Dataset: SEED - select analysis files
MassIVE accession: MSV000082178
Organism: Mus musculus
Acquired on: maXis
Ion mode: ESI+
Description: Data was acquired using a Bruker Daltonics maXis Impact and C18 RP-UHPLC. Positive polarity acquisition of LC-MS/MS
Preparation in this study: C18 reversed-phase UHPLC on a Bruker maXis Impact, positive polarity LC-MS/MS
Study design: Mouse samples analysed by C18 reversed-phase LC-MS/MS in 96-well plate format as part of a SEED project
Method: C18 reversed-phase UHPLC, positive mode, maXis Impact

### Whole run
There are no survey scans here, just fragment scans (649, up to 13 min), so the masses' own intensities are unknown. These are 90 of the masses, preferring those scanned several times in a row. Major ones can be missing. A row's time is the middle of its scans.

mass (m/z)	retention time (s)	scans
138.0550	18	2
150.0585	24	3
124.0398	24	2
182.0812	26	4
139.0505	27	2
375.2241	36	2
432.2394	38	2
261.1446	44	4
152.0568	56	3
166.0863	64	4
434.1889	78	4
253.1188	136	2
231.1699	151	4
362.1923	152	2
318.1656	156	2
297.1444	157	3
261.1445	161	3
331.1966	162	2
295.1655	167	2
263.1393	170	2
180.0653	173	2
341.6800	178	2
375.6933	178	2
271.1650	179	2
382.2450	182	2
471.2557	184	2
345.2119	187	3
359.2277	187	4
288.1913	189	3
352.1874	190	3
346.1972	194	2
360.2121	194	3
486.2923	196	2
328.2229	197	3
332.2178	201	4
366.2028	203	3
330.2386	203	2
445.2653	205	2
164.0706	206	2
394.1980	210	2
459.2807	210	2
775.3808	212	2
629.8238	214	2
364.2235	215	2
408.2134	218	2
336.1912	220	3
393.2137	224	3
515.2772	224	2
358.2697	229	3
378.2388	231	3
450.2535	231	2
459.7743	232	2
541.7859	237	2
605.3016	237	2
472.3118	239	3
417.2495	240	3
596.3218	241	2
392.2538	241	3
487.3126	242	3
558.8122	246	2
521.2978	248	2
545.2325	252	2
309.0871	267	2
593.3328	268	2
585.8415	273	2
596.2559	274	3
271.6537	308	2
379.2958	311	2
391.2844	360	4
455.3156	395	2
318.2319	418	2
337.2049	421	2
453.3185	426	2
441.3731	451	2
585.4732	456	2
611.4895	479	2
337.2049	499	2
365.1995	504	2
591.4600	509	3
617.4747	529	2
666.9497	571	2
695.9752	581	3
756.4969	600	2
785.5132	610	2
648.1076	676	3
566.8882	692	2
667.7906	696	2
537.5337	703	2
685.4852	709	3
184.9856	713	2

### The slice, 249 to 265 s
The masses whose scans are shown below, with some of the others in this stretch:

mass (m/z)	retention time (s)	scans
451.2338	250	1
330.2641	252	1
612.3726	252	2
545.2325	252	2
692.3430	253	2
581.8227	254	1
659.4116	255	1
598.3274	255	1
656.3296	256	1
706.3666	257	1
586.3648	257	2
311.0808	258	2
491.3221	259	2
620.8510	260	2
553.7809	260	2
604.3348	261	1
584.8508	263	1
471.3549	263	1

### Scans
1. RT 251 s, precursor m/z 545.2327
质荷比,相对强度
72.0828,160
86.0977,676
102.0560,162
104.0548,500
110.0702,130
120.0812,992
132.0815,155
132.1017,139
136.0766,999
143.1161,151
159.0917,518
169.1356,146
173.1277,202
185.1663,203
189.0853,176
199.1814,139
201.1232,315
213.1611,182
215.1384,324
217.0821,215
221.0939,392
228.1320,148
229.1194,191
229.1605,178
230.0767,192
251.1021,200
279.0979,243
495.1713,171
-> Small ions: 159.0917 C10H11N2+, 132.0815 C9H10N+. Possible markers: 159.0917 (tryptophan immonium).

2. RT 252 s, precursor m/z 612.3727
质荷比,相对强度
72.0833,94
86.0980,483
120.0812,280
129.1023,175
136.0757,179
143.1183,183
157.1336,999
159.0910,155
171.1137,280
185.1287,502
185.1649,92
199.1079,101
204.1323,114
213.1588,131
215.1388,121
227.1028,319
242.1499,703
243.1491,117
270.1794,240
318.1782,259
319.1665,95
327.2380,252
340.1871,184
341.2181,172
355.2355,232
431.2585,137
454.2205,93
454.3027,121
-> Small ions: 171.1137 C8H15N2O2+, 157.1336 C8H17N2O+, 143.1183 C7H15N2O+.

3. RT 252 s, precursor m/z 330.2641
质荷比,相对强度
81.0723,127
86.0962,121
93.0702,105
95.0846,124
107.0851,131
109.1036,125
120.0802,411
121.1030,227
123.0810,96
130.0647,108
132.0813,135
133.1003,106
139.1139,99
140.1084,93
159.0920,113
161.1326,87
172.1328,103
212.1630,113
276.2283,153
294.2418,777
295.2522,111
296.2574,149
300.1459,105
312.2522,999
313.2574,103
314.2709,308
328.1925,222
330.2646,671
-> Composition C18H36NO4+; not identified further.

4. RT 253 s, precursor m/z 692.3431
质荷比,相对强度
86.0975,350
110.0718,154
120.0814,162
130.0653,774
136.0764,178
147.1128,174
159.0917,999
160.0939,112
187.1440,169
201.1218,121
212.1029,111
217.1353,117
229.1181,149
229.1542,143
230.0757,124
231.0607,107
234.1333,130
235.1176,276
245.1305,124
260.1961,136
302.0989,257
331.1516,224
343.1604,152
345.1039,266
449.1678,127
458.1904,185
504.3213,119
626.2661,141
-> Small ions: 159.0917 C10H11N2+, 147.1128 C6H15N2O2+, 130.0653 C9H8N+, 110.0718 C5H8N3+. Possible markers: 159.0917 (tryptophan immonium), 130.0653 (indole methylene), 110.0718 (histidine immonium).

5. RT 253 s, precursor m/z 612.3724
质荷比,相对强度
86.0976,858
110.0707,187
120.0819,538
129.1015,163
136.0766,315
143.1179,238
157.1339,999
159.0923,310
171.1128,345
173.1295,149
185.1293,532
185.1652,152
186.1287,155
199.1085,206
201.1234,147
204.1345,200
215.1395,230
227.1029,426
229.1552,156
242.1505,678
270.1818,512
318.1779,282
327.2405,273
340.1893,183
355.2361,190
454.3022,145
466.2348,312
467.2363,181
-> Small ions: 171.1128 C8H15N2O2+, 159.0923 C10H11N2+, 157.1339 C8H17N2O+, 143.1179 C7H15N2O+. Possible markers: 159.0923 (tryptophan immonium).

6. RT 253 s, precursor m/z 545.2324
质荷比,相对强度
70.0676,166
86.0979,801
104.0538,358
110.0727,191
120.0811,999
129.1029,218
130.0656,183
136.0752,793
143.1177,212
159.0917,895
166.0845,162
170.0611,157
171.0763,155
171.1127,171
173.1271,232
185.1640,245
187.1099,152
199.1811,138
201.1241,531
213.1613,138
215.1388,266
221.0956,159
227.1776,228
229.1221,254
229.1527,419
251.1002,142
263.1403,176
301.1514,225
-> Small ions: 171.0763 C7H11N2O3+, 159.0917 C10H11N2+, 130.0656 C9H8N+. Possible markers: 159.0917 (tryptophan immonium), 130.0656 (indole methylene).

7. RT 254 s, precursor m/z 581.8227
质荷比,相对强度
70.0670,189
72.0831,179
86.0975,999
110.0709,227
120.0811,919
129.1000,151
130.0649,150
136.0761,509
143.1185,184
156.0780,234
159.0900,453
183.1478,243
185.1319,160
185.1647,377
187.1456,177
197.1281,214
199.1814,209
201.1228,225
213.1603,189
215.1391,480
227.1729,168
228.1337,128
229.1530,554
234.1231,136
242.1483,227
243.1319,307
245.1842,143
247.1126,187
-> Small ions: 143.1185 C7H15N2O+, 130.0649 C9H8N+, 110.0709 C5H8N3+. Possible markers: 110.0709 (histidine immonium).

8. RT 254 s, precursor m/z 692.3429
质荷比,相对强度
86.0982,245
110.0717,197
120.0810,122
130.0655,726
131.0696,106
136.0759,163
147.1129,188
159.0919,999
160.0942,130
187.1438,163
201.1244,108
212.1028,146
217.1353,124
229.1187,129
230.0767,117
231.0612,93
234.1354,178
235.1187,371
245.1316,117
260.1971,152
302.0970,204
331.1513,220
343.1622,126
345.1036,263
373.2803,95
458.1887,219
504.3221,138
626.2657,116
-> Small ions: 159.0919 C10H11N2+, 147.1129 C6H15N2O2+, 130.0655 C9H8N+, 110.0717 C5H8N3+. Possible markers: 159.0919 (tryptophan immonium), 130.0655 (indole methylene), 110.0717 (histidine immonium).

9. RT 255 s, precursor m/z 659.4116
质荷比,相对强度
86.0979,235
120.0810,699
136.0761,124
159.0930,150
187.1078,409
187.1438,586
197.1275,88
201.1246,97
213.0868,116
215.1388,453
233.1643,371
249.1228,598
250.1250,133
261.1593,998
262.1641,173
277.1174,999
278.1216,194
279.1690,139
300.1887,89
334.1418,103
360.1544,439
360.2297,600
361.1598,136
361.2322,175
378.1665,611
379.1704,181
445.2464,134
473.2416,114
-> C34H55N6O7+; most likely C34H54N6O7 as [M+H]+. No structure assigned. Class: Polypeptides. This scan alone may not settle the call.
Peak assignments: 445.2464: C23H33N4O5+; 378.1665: C18H24N3O6+; 360.2297: C20H30N3O3+; 360.1544: C16H20N6O4+•; 300.1887: C9H26N5O6+; 277.1174: C12H15N5O3+•; 249.1228: C11H15N5O2+•; 233.1643: C12H19N5+•; 215.1388: C10H19N2O3+; 213.0868: C9H13N2O4+; 201.1246: C9H17N2O3+; 187.1438: C9H19N2O2+; 187.1078: C8H15N2O3+

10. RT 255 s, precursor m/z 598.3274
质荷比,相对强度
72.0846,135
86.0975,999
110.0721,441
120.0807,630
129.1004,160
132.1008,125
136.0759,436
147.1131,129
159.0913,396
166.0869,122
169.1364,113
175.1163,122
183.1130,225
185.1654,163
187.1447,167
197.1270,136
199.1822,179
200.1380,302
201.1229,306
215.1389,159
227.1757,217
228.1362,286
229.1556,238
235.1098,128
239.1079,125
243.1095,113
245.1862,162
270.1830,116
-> Small ions: 166.0869 C9H12NO2+, 147.1131 C6H15N2O2+.

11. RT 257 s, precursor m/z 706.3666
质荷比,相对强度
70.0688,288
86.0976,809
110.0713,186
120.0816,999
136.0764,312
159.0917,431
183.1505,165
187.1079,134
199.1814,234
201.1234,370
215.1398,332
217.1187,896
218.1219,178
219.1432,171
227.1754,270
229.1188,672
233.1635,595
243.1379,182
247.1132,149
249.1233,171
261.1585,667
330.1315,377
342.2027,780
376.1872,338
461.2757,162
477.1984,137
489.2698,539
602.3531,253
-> Small ions: 159.0917 C10H11N2+, 110.0713 C5H8N3+. Possible markers: 159.0917 (tryptophan immonium), 110.0713 (histidine immonium).

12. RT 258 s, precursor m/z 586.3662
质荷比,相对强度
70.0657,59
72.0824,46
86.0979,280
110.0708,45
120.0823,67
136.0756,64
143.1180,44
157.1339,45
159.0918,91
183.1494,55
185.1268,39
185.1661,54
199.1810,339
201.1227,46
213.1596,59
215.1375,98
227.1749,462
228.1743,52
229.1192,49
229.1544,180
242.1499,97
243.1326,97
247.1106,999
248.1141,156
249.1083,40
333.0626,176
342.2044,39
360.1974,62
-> Small ions: 159.0918 C10H11N2+, 70.0657 C4H8N+.

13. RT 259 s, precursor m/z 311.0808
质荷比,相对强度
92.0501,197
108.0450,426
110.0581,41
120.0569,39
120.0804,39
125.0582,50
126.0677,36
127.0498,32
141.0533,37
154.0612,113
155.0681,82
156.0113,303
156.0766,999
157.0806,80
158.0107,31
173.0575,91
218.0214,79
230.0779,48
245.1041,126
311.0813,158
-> Likely Sulfadimethoxine, COc1cc(NS(=O)(=O)c2ccc(N)cc2)nc(OC)n1 (C12H14N4O4S, [M+H]+). Class: Benzene and substituted derivatives.
Candidates for C12H14N4O4S [M+H]+, with the chance of each: Sulfadimethoxine, COc1cc(NS(=O)(=O)c2ccc(N)cc2)nc(OC)n1, p=0.78; sulphamoprine, COc1cc(OC)nc(NS(=O)(=O)c2ccc(N)cc2)n1, p=0.09; Sulfadoxine, COc1ncnc(NS(=O)(=O)c2ccc(N)cc2)c1OC, p=0.05; none of these, p=0.08
Peak assignments: 311.0813: C12H15N4O4S+ (precursor); 245.1041: C12H13N4O2+; 156.0766: C6H10N3O2+ (piece *Nc1cc(OC)nc(OC)n1); 156.0113: C6H6NO2S+ (piece *S(=O)(=O)c1ccc(N)cc1); 154.0612: C6H8N3O2+ (piece *Nc1cc(OC)nc(OC)n1); 108.0450: C6H6NO+; 92.0501: C6H6N+ (piece *c1ccc(N)cc1)

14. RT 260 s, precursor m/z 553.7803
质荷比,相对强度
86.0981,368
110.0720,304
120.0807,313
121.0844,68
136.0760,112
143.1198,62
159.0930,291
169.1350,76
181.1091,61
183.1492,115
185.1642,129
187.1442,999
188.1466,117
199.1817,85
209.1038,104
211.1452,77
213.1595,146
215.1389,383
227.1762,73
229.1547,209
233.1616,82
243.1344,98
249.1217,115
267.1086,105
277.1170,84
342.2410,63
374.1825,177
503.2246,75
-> No confident match or formula.

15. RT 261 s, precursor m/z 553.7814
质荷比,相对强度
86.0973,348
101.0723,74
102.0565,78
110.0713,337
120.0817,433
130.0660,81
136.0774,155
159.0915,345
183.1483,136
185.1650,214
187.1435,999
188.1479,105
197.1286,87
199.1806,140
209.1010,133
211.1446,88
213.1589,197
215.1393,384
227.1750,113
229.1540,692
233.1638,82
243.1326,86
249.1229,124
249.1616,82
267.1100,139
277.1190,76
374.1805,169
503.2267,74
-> Small ions: 159.0915 C10H11N2+, 130.0660 C9H8N+, 110.0713 C5H8N3+. Possible markers: 159.0915 (tryptophan immonium), 110.0713 (histidine immonium).

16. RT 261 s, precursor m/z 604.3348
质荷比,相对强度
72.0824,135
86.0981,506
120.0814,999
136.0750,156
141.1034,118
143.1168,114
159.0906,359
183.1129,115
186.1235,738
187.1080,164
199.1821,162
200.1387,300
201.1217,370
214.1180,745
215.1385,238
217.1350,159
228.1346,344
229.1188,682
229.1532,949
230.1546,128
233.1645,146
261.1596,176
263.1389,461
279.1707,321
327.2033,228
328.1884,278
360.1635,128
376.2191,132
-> Tentative composition C30H46N5O8+.
Peak assignments: 376.2191: C15H30N5O6+; 360.1635: C14H24N4O7+•; 327.2033: C15H27N4O4+; 279.1707: C15H23N2O3+; 263.1389: C14H19N2O3+; 261.1596: C15H21N2O2+; 233.1645: C14H21N2O+; 229.1188: C10H17N2O4+; 228.1346: C10H18N3O3+; 215.1385: C10H19N2O3+; 187.1080: C8H15N2O3+; 186.1235: C8H16N3O2+; 183.1129: C9H15N2O2+; 141.1034: C7H13N2O+

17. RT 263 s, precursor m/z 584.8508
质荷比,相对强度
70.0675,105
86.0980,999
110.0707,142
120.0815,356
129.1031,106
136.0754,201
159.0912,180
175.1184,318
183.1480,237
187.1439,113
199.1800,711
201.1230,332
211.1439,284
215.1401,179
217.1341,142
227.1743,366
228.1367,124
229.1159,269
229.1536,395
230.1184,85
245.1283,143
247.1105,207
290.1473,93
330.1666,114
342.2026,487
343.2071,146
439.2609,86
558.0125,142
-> No confident match or formula.

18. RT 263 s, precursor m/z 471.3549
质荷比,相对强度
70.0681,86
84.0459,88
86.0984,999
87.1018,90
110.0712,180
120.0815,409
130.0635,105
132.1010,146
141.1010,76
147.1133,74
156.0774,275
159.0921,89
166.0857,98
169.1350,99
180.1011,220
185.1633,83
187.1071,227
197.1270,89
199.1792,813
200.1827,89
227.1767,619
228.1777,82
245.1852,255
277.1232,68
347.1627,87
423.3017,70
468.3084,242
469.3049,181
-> Tentative composition C24H47N4O5+. This scan alone may not settle the call.

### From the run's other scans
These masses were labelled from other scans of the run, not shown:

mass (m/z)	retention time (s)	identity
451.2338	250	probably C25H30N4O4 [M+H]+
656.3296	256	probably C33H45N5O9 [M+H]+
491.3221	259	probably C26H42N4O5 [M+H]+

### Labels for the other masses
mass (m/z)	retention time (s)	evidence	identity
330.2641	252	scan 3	probably C18H36NO4+
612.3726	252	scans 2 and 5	no label
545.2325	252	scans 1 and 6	no label
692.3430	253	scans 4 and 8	no label
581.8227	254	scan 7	no label
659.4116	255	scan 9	probably C34H54N6O7 [M+H]+
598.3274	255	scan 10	no label
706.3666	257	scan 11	no label
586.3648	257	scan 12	no label
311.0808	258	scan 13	likely Sulfadimethoxine, C12H14N4O4S [M+H]+, often an added standard
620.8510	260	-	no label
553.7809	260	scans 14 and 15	no label
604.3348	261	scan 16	tentatively C30H46N5O8+
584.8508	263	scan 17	no label
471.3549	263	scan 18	tentatively C24H47N4O5+